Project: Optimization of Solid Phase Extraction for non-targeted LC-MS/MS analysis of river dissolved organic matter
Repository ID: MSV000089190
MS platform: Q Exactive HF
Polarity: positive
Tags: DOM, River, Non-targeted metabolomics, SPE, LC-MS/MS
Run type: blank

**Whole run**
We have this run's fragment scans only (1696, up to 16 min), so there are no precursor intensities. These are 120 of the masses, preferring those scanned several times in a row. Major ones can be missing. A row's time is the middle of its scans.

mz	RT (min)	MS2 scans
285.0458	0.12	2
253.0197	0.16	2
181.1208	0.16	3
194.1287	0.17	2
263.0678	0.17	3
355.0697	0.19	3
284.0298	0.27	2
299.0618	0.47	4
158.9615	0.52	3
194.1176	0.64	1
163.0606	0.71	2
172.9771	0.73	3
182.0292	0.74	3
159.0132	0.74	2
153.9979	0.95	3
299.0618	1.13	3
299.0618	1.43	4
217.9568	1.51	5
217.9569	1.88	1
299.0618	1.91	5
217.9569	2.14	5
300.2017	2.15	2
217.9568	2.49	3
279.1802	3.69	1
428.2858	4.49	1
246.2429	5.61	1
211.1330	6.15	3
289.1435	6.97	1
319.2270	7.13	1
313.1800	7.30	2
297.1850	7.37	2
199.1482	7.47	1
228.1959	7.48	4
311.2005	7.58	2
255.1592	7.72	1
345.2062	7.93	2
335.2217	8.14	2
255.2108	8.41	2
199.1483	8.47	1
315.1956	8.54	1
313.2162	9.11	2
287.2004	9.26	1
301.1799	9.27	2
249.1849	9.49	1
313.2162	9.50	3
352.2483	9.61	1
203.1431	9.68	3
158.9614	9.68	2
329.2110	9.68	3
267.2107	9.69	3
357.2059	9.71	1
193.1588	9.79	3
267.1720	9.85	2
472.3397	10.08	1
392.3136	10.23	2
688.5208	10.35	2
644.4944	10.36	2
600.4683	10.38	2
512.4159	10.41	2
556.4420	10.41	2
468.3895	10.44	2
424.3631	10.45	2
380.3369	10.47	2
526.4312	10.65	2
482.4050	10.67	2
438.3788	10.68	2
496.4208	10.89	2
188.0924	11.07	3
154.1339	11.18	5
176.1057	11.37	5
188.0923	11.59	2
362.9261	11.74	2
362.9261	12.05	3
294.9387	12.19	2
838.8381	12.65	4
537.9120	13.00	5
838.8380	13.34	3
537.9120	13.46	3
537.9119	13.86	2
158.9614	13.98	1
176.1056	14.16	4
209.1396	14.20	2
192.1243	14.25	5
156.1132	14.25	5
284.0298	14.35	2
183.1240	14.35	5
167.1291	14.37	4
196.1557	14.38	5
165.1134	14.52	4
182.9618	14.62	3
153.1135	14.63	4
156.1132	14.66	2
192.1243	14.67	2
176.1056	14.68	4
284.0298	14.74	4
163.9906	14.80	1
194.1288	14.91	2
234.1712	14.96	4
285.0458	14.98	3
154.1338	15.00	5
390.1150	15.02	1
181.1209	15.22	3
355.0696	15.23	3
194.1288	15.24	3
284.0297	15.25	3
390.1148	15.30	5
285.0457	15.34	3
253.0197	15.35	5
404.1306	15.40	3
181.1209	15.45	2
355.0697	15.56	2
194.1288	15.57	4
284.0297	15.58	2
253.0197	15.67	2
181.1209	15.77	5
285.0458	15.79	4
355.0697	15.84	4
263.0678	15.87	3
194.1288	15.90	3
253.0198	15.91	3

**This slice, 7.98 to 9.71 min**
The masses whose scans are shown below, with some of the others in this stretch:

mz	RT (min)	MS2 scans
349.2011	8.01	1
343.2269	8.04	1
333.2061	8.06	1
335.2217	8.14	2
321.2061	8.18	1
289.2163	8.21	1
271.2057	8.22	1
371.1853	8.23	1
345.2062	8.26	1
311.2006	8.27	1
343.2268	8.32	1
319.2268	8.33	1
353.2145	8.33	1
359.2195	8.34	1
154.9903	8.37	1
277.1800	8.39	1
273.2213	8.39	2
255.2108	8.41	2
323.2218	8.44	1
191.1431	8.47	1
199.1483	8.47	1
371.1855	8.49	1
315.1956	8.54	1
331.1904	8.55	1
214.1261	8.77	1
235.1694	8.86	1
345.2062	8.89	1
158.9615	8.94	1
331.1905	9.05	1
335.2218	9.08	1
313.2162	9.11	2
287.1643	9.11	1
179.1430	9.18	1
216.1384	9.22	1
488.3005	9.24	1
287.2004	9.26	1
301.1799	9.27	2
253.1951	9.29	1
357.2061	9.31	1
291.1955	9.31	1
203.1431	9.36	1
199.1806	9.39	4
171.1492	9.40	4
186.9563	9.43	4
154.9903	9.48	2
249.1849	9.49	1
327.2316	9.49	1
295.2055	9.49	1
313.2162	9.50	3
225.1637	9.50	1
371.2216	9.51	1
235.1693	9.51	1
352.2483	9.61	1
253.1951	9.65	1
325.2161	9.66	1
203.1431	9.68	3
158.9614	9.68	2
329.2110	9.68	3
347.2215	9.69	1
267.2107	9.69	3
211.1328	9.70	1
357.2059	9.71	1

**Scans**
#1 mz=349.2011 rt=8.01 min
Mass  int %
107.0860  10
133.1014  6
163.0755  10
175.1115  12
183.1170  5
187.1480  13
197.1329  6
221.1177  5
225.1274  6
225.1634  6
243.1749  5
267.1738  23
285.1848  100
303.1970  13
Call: Ion C20H29O5+, likely [M+H]+ of C20H28O5; structure open.
Fragment ions:
m/z 107.0860 C8H11+
m/z 133.1014 C10H13+
m/z 163.0755 C10H11O2+ loss of C10H18O3
m/z 175.1115 C12H15O+ loss of C8H14O4
m/z 183.1170 C14H15+ loss of C6H14O5
m/z 187.1480 C14H19+ loss of C6H10O5
m/z 197.1329 C15H17+ loss of C5H12O5
m/z 221.1177 C13H17O3+ loss of C7H12O2
m/z 225.1634 C17H21+ loss of C3H8O5
m/z 243.1749 C17H23O+ loss of C3H6O4
m/z 267.1738 C19H23O+
m/z 285.1848 C19H25O2+ loss of CH2O2 + H2O
m/z 303.1970 C19H27O3+ loss of CH2O2

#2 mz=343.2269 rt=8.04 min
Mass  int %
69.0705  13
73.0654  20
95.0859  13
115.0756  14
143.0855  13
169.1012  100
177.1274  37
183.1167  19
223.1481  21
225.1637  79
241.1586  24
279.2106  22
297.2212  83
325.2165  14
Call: The ion is C22H31O3+.
Fragment ions:
m/z 69.0705 C5H9+
m/z 73.0654 C4H9O+
m/z 95.0859 C7H11+
m/z 115.0756 C6H11O2+
m/z 143.0855 C11H11+
m/z 169.1012 C13H13+ loss of C9H18O3
m/z 177.1274 C12H17O+ loss of C10H14O2
m/z 183.1167 C14H15+ loss of C8H16O3
m/z 223.1481 C17H19+ loss of C5H12O3
m/z 225.1637 C17H21+ loss of C5H10O3
m/z 241.1586 C17H21O+ loss of C5H10O2
m/z 279.2106 C21H27+ loss of CH2O2 + H2O
m/z 297.2212 C21H29O+ loss of CH2O2
m/z 325.2165 C22H29O2+ loss of H2O

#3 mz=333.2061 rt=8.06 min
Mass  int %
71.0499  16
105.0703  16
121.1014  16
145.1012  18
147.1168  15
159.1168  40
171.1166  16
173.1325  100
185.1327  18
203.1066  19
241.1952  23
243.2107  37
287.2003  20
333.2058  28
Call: The ion is C20H29O4+.
Fragment ions:
m/z 71.0499 C4H7O+
m/z 105.0703 C8H9+
m/z 121.1014 C9H13+
m/z 145.1012 C11H13+ loss of C9H16O4
m/z 147.1168 C11H15+ loss of C9H14O4
m/z 159.1168 C12H15+ loss of C8H14O4
m/z 171.1166 C13H15+ loss of C7H14O4
m/z 173.1325 C13H17+ loss of C7H12O4
m/z 185.1327 C14H17+ loss of C6H12O4
m/z 203.1066 C13H15O2+ loss of C7H14O2
m/z 241.1952 C18H25+ loss of C2H4O4
m/z 243.2107 C18H27+ loss of C2H2O4
m/z 287.2003 C19H27O2+ loss of CH2O2
m/z 333.2058 C20H29O4+ precursor

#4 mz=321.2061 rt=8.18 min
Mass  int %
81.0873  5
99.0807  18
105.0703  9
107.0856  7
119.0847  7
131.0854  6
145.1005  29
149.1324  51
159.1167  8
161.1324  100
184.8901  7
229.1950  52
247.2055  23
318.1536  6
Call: Ion C19H29O4+, likely [M+H]+ of C19H28O4; structure open.
Fragment ions:
m/z 99.0807 C6H11O+
m/z 105.0703 C8H9+
m/z 107.0856 C8H11+
m/z 131.0854 C10H11+ loss of C9H18O4
m/z 145.1005 C11H13+ loss of C8H16O4
m/z 149.1324 C11H17+ loss of C8H12O4
m/z 159.1167 C12H15+ loss of C7H14O4
m/z 161.1324 C12H17+ loss of C7H12O4
m/z 229.1950 C17H25+ loss of C2H4O4
m/z 247.2055 C17H27O+ loss of C2H2O3

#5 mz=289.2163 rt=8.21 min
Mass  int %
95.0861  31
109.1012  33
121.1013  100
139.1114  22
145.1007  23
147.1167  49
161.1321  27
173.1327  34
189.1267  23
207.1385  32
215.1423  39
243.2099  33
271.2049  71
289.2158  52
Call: The ion is C19H29O2+.
Fragment ions:
m/z 95.0861 C7H11+ loss of C12H18O2
m/z 109.1012 C8H13+ loss of C11H16O2
m/z 121.1013 C9H13+ loss of C10H16O2
m/z 139.1114 C9H15O+ loss of C10H14O
m/z 145.1007 C11H13+ loss of C8H16O2
m/z 147.1167 C11H15+ loss of C8H14O2
m/z 161.1321 C12H17+ loss of C7H12O2
m/z 173.1327 C13H17+ loss of C6H12O2
m/z 207.1385 C13H19O2+ loss of C6H10
m/z 289.2158 C19H29O2+ precursor

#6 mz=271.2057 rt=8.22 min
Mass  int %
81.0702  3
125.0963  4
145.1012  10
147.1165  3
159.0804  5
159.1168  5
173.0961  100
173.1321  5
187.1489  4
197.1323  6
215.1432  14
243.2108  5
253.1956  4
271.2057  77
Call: The ion is C19H27O+.
Fragment ions:
m/z 125.0963 C8H13O+ loss of C11H14
m/z 145.1012 C11H13+ loss of C8H14O
m/z 159.0804 C11H11O+ loss of C8H16
m/z 159.1168 C12H15+ loss of C7H12O
m/z 173.0961 C12H13O+ loss of C7H14
m/z 173.1321 C13H17+ loss of C6H10O
m/z 197.1323 C15H17+ loss of C4H10O
m/z 215.1432 C15H19O+ loss of C4H8
m/z 243.2108 C18H27+ loss of CO
m/z 253.1956 C19H25+ loss of H2O
m/z 271.2057 C19H27O+ precursor

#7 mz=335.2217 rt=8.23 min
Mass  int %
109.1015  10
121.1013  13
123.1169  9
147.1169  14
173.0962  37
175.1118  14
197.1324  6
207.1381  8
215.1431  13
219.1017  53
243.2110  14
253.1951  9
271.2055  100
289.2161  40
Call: Ion C20H31O4+, likely [M+H]+ of C20H30O4; structure open.
Fragment ions:
m/z 109.1015 C8H13+
m/z 121.1013 C9H13+
m/z 123.1169 C9H15+
m/z 147.1169 C11H15+ loss of C9H16O4
m/z 173.0962 C12H13O+ loss of C8H18O3
m/z 175.1118 C12H15O+ loss of C8H16O3
m/z 207.1381 C13H19O2+ loss of C7H12O2
m/z 215.1431 C15H19O+ loss of C5H12O3
m/z 219.1017 C13H15O3+ loss of C7H16O
m/z 243.2110 C18H27+ loss of C2H4O4
m/z 253.1951 C19H25+
m/z 271.2055 C19H27O+ loss of CH2O2 + H2O
m/z 289.2161 C19H29O2+ loss of CH2O2

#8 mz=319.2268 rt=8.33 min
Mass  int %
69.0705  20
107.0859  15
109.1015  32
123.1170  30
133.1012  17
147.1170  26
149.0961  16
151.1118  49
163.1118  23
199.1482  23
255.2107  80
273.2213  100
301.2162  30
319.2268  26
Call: The ion is C20H31O3+. Class: Prenol lipids.
Fragment ions:
m/z 69.0705 C5H9+
m/z 107.0859 C8H11+
m/z 109.1015 C8H13+
m/z 123.1170 C9H15+ loss of C11H16O3
m/z 133.1012 C10H13+ loss of C10H18O3
m/z 147.1170 C11H15+ loss of C9H16O3
m/z 149.0961 C10H13O+ loss of C10H18O2
m/z 151.1118 C10H15O+ loss of C10H16O2
m/z 163.1118 C11H15O+ loss of C9H16O2
m/z 199.1482 C15H19+ loss of C5H12O3
m/z 255.2107 C19H27+ loss of CH2O2 + H2O
m/z 273.2213 C19H29O+ loss of CH2O2
m/z 301.2162 C20H29O2+ loss of H2O
m/z 319.2268 C20H31O3+ precursor

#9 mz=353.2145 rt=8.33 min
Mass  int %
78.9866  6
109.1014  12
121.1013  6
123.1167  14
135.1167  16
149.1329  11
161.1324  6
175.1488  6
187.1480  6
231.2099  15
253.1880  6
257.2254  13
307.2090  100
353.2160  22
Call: Ion C20H33O3S+, likely [M+H]+ of C20H32O3S; structure open.
Fragment ions:
m/z 109.1014 C8H13+
m/z 121.1013 C9H13+
m/z 123.1167 C9H15+
m/z 135.1167 C10H15+
m/z 149.1329 C11H17+
m/z 161.1324 C12H17+ loss of C8H16O3S
m/z 175.1488 C13H19+ loss of C7H14O3S
m/z 187.1480 C14H19+ loss of C6H14O3S
m/z 307.2090 C19H31OS+ loss of CH2O2
m/z 353.2160 C20H33O3S+ precursor

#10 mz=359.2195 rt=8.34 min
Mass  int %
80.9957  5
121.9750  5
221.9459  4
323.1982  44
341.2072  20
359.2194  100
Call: Ion C20H32NaO4+, likely [M+Na]+ of C20H32O4; structure open.
Fragment ions:
m/z 80.9957 C2H2NaO2+
m/z 359.2194 C20H32NaO4+ precursor

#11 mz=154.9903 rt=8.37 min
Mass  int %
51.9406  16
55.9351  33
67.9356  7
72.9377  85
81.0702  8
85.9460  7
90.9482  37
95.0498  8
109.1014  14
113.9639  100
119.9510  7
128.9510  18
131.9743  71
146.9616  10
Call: Likely inorganic or metal-containing ion.

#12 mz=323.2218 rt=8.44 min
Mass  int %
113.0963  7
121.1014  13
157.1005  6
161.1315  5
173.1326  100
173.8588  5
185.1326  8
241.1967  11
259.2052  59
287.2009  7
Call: Ion C19H31O4+, likely [M+H]+ of C19H30O4; structure open.
Fragment ions:
m/z 113.0963 C7H13O+
m/z 121.1014 C9H13+
m/z 157.1005 C12H13+
m/z 173.1326 C13H17+ loss of C6H14O4
m/z 259.2052 C18H27O+ loss of CH2O2 + H2O
m/z 287.2009 C19H27O2+ loss of 2 H2O

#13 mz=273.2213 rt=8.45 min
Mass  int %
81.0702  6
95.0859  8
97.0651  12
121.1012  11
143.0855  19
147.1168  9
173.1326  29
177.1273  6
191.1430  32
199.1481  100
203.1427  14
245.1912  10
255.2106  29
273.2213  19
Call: The ion is C19H29O+.
Fragment ions:
m/z 81.0702 C6H9+ loss of C13H20O
m/z 95.0859 C7H11+ loss of C12H18O
m/z 97.0651 C6H9O+ loss of C13H20
m/z 121.1012 C9H13+ loss of C10H16O
m/z 143.0855 C11H11+ loss of C8H18O
m/z 147.1168 C11H15+ loss of C8H14O
m/z 173.1326 C13H17+ loss of C6H12O
m/z 177.1273 C12H17O+ loss of C7H12
m/z 191.1430 C13H19O+ loss of C6H10
m/z 199.1481 C15H19+ loss of C4H10O
m/z 203.1427 C14H19O+ loss of C5H10
m/z 245.1912 C17H25O+ loss of C2H4
m/z 255.2106 C19H27+ loss of H2O
m/z 273.2213 C19H29O+ precursor

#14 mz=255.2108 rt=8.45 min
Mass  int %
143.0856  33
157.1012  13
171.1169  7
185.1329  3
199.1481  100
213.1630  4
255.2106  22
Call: The ion is C19H27+.
Fragment ions:
m/z 143.0856 C11H11+ loss of C8H16
m/z 157.1012 C12H13+ loss of C7H14
m/z 171.1169 C13H15+ loss of C6H12
m/z 199.1481 C15H19+ loss of C4H8
m/z 255.2106 C19H27+ precursor

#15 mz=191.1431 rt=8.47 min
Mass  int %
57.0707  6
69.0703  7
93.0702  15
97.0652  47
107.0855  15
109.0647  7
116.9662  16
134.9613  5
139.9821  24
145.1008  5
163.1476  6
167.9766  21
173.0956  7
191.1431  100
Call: Tentative composition C13H19O+.
Fragment ions:
m/z 57.0707 C4H9+ loss of C9H10O
m/z 69.0703 C5H9+ loss of C8H10O
m/z 93.0702 C7H9+ loss of C6H10O
m/z 97.0652 C6H9O+ loss of C7H10
m/z 107.0855 C8H11+ loss of C5H8O
m/z 109.0647 C7H9O+ loss of C6H10
m/z 145.1008 C11H13+ loss of C2H6O
m/z 163.1476 C12H19+ loss of CO
m/z 191.1431 C13H19O+ precursor

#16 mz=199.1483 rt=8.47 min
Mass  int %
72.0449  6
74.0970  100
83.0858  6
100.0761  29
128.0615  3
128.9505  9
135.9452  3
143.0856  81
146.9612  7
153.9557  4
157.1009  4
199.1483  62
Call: Tentative composition C15H19+.

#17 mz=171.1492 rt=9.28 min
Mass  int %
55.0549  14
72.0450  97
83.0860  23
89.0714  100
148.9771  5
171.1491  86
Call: Ion C9H19N2O+, likely [M+H]+ of C9H18N2O; structure open.
Possible structures for C9H18N2O [M+H]+ (probability):
3-Cyclohexyl-1,1-dimethylurea, CN(C)C(=O)NC1CCCCC1 0.24
none of these 0.76
Fragment ions:
m/z 55.0549 C4H7+ loss of C5H12N2O
m/z 72.0450 C3H6NO+ loss of C6H13N
m/z 83.0860 C6H11+ loss of C3H8N2O
m/z 89.0714 C3H9N2O+ loss of C6H10
m/z 171.1491 C9H19N2O+ precursor

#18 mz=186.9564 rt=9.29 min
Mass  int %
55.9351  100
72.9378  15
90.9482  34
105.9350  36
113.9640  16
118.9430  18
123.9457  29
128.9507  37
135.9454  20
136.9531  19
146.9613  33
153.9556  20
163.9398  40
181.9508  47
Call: Likely inorganic or metal-containing ion.

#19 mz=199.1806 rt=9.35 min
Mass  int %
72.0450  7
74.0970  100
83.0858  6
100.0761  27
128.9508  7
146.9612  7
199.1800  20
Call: Ion C11H23N2O+, likely [M+H]+ of C11H22N2O; structure open. Class: Organic carbonic acids and derivatives.
Possible structures for C11H22N2O [M+H]+ (probability):
3-cyclohexyl-1,1-diethylurea, CCN(CC)C(=O)NC1CCCCC1 0.20
none of these 0.80
Fragment ions:
m/z 72.0450 C3H6NO+ loss of C8H17N
m/z 74.0970 C4H12N+ loss of C7H11NO
m/z 83.0858 C6H11+ loss of C5H12N2O
m/z 100.0761 C5H10NO+ loss of C6H13N
m/z 199.1800 C11H23N2O+ precursor

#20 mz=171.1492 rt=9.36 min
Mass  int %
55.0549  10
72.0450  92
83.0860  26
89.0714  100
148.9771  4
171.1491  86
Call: Ion C9H19N2O+, likely [M+H]+ of C9H18N2O; structure open.
Possible structures for C9H18N2O [M+H]+ (probability):
3-Cyclohexyl-1,1-dimethylurea, CN(C)C(=O)NC1CCCCC1 0.24
none of these 0.76
Fragment ions:
m/z 55.0549 C4H7+ loss of C5H12N2O
m/z 72.0450 C3H6NO+ loss of C6H13N
m/z 83.0860 C6H11+ loss of C3H8N2O
m/z 89.0714 C3H9N2O+ loss of C6H10
m/z 171.1491 C9H19N2O+ precursor

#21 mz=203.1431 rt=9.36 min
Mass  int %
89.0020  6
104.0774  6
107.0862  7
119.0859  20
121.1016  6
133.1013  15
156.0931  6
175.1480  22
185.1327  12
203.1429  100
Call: The ion is C14H19O+.
Fragment ions:
m/z 107.0862 C8H11+ loss of C6H8O
m/z 119.0859 C9H11+ loss of C5H8O
m/z 121.1016 C9H13+ loss of C5H6O
m/z 133.1013 C10H13+ loss of C4H6O
m/z 156.0931 C12H12+•
m/z 175.1480 C13H19+ loss of CO
m/z 185.1327 C14H17+ loss of H2O
m/z 203.1429 C14H19O+ precursor

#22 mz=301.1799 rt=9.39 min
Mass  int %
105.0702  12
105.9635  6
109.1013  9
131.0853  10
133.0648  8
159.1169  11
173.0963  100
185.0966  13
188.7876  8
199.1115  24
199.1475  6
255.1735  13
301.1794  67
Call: The ion is C19H25O3+. Class: Prenol lipids.
Fragment ions:
m/z 105.0702 C8H9+ loss of C11H16O3
m/z 109.1013 C8H13+ loss of C11H12O3
m/z 131.0853 C10H11+ loss of C9H14O3
m/z 133.0648 C9H9O+ loss of C10H16O2
m/z 159.1169 C12H15+ loss of C7H10O3
m/z 173.0963 C12H13O+ loss of C7H12O2
m/z 185.0966 C13H13O+ loss of C6H12O2
m/z 199.1115 C14H15O+ loss of C5H10O2
m/z 199.1475 C15H19+ loss of C4H6O3
m/z 301.1794 C19H25O3+ precursor

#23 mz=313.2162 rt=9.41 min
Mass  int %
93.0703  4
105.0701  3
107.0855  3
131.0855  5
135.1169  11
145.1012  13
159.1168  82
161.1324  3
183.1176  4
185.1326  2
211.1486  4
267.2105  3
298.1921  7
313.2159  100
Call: The ion is C21H29O2+.
Fragment ions:
m/z 93.0703 C7H9+
m/z 131.0855 C10H11+ loss of C11H18O2
m/z 135.1169 C10H15+ loss of C11H14O2
m/z 145.1012 C11H13+ loss of C10H16O2
m/z 159.1168 C12H15+ loss of C9H14O2
m/z 183.1176 C14H15+ loss of C7H14O2
m/z 211.1486 C16H19+ loss of C5H10O2
m/z 313.2159 C21H29O2+ precursor

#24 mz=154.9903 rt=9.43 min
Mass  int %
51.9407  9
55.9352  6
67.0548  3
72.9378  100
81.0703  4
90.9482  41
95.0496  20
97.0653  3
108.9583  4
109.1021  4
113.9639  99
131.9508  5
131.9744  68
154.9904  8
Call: Likely inorganic or metal-containing ion.

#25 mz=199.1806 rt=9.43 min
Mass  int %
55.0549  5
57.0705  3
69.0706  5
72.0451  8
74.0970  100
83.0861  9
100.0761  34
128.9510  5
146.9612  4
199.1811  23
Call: Ion C11H23N2O+, likely [M+H]+ of C11H22N2O; structure open. Class: Organic carbonic acids and derivatives.
Possible structures for C11H22N2O [M+H]+ (probability):
3-cyclohexyl-1,1-diethylurea, CCN(CC)C(=O)NC1CCCCC1 0.20
none of these 0.80
Fragment ions:
m/z 55.0549 C4H7+ loss of C7H16N2O
m/z 69.0706 C5H9+ loss of C6H14N2O
m/z 72.0451 C3H6NO+ loss of C8H17N
m/z 74.0970 C4H12N+ loss of C7H11NO
m/z 83.0861 C6H11+ loss of C5H12N2O
m/z 100.0761 C5H10NO+ loss of C6H13N
m/z 199.1811 C11H23N2O+ precursor

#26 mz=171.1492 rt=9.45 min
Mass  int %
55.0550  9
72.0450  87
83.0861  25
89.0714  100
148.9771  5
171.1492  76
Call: Ion C9H19N2O+, likely [M+H]+ of C9H18N2O; structure open.
Possible structures for C9H18N2O [M+H]+ (probability):
3-Cyclohexyl-1,1-dimethylurea, CN(C)C(=O)NC1CCCCC1 0.24
none of these 0.76
Fragment ions:
m/z 55.0550 C4H7+ loss of C5H12N2O
m/z 72.0450 C3H6NO+ loss of C6H13N
m/z 83.0861 C6H11+ loss of C3H8N2O
m/z 89.0714 C3H9N2O+ loss of C6H10
m/z 171.1492 C9H19N2O+ precursor

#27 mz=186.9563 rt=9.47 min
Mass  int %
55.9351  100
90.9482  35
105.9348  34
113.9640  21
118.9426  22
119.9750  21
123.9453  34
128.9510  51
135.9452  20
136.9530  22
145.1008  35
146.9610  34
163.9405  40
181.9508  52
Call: Likely inorganic or metal-containing ion.

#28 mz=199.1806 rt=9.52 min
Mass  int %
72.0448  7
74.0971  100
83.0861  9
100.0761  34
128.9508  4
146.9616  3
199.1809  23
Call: Ion C11H23N2O+, likely [M+H]+ of C11H22N2O; structure open. Class: Organic carbonic acids and derivatives.
Possible structures for C11H22N2O [M+H]+ (probability):
3-cyclohexyl-1,1-diethylurea, CCN(CC)C(=O)NC1CCCCC1 0.20
none of these 0.80
Fragment ions:
m/z 72.0448 C3H6NO+ loss of C8H17N
m/z 74.0971 C4H12N+ loss of C7H11NO
m/z 83.0861 C6H11+ loss of C5H12N2O
m/z 100.0761 C5H10NO+ loss of C6H13N
m/z 199.1809 C11H23N2O+ precursor

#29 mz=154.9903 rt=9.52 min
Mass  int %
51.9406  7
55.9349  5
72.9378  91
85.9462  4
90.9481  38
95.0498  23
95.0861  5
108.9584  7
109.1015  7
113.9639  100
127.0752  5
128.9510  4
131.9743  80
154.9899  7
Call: Likely inorganic or metal-containing ion.

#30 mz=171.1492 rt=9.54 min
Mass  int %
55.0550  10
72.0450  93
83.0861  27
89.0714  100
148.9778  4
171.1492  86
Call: Ion C9H19N2O+, likely [M+H]+ of C9H18N2O; structure open.
Possible structures for C9H18N2O [M+H]+ (probability):
3-Cyclohexyl-1,1-dimethylurea, CN(C)C(=O)NC1CCCCC1 0.24
none of these 0.76
Fragment ions:
m/z 55.0550 C4H7+ loss of C5H12N2O
m/z 72.0450 C3H6NO+ loss of C6H13N
m/z 83.0861 C6H11+ loss of C3H8N2O
m/z 89.0714 C3H9N2O+ loss of C6H10
m/z 171.1492 C9H19N2O+ precursor

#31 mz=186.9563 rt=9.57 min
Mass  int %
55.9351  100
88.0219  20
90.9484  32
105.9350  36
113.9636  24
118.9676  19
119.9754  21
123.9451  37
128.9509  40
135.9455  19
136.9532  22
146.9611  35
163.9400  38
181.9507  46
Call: Likely inorganic or metal-containing ion.

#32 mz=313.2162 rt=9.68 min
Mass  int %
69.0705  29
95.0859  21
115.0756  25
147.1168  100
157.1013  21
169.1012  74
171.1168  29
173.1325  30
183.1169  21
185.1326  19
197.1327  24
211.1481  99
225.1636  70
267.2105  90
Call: The ion is C21H29O2+. Class: Prenol lipids.
Fragment ions:
m/z 69.0705 C5H9+
m/z 95.0859 C7H11+
m/z 115.0756 C6H11O2+ loss of C15H18
m/z 147.1168 C11H15+ loss of C10H14O2
m/z 157.1013 C12H13+ loss of C9H16O2
m/z 169.1012 C13H13+ loss of C8H16O2
m/z 171.1168 C13H15+ loss of C8H14O2
m/z 173.1325 C13H17+ loss of C8H12O2
m/z 183.1169 C14H15+ loss of C7H14O2
m/z 185.1326 C14H17+ loss of C7H12O2
m/z 197.1327 C15H17+ loss of C6H12O2
m/z 211.1481 C16H19+ loss of C5H10O2
m/z 225.1636 C17H21+ loss of C4H8O2
m/z 267.2105 C20H27+ loss of CH2O2

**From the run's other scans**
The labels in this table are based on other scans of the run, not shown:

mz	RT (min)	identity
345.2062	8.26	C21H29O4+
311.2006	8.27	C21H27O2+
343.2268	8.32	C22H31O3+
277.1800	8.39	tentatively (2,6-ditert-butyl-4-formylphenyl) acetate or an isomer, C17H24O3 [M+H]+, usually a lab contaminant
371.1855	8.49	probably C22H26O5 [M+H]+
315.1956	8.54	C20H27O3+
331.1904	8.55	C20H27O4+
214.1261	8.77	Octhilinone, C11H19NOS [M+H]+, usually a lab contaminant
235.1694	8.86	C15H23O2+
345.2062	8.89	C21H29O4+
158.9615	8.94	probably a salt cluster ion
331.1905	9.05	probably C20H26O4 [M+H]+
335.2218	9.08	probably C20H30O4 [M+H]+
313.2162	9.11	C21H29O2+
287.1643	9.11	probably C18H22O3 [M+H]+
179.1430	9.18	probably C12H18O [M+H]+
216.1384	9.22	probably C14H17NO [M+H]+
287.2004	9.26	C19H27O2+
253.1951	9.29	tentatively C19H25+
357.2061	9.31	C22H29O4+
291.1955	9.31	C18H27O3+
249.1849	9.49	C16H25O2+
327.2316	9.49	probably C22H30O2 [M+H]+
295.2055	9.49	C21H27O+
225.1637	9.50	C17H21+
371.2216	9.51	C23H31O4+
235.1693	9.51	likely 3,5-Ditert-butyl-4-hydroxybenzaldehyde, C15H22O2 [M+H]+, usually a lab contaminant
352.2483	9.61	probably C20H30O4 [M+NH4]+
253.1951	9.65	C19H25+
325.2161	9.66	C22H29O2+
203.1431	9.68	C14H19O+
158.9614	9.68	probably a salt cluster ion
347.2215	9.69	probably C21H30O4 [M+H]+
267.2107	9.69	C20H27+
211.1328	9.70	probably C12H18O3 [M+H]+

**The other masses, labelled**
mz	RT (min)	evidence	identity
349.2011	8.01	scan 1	probably C20H28O5 [M+H]+
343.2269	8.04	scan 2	C22H31O3+
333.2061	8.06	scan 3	C20H29O4+
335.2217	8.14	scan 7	probably C20H30O4 [M+H]+
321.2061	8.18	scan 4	probably C19H28O4 [M+H]+
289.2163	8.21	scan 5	C19H29O2+
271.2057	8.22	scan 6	C19H27O+
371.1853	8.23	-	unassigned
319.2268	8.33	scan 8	C20H31O3+
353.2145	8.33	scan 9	probably C20H32O3S [M+H]+
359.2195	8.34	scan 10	probably C20H32O4 [M+Na]+
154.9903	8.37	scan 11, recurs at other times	probably an inorganic or metal-containing ion (perhaps background, or a peak's tail)
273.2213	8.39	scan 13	C19H29O+
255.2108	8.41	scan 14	C19H27+
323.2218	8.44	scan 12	probably C19H30O4 [M+H]+
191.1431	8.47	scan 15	tentatively C13H19O+
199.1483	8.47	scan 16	tentatively C15H19+
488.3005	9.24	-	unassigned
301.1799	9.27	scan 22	C19H25O3+
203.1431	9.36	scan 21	C14H19O+
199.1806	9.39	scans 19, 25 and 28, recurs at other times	probably C11H22N2O [M+H]+ (perhaps background, or a peak's tail)
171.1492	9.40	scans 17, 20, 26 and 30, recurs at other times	probably C9H18N2O [M+H]+ (perhaps background, or a peak's tail)
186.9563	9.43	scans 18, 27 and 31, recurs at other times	probably an inorganic or metal-containing ion (perhaps background, or a peak's tail)
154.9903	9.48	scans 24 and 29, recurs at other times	probably an inorganic or metal-containing ion (perhaps background, or a peak's tail)
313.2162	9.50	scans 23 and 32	C21H29O2+
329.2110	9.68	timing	probably [M+H-H2O]+ of the molecule that gives 347.2215 (C21H30O4)
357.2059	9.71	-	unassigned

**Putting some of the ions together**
- At 9.69 min, 2 masses probably come from one molecule, C21H30O4: 347.2215 [M+H]+ and 329.2110 [M+H-H2O]+.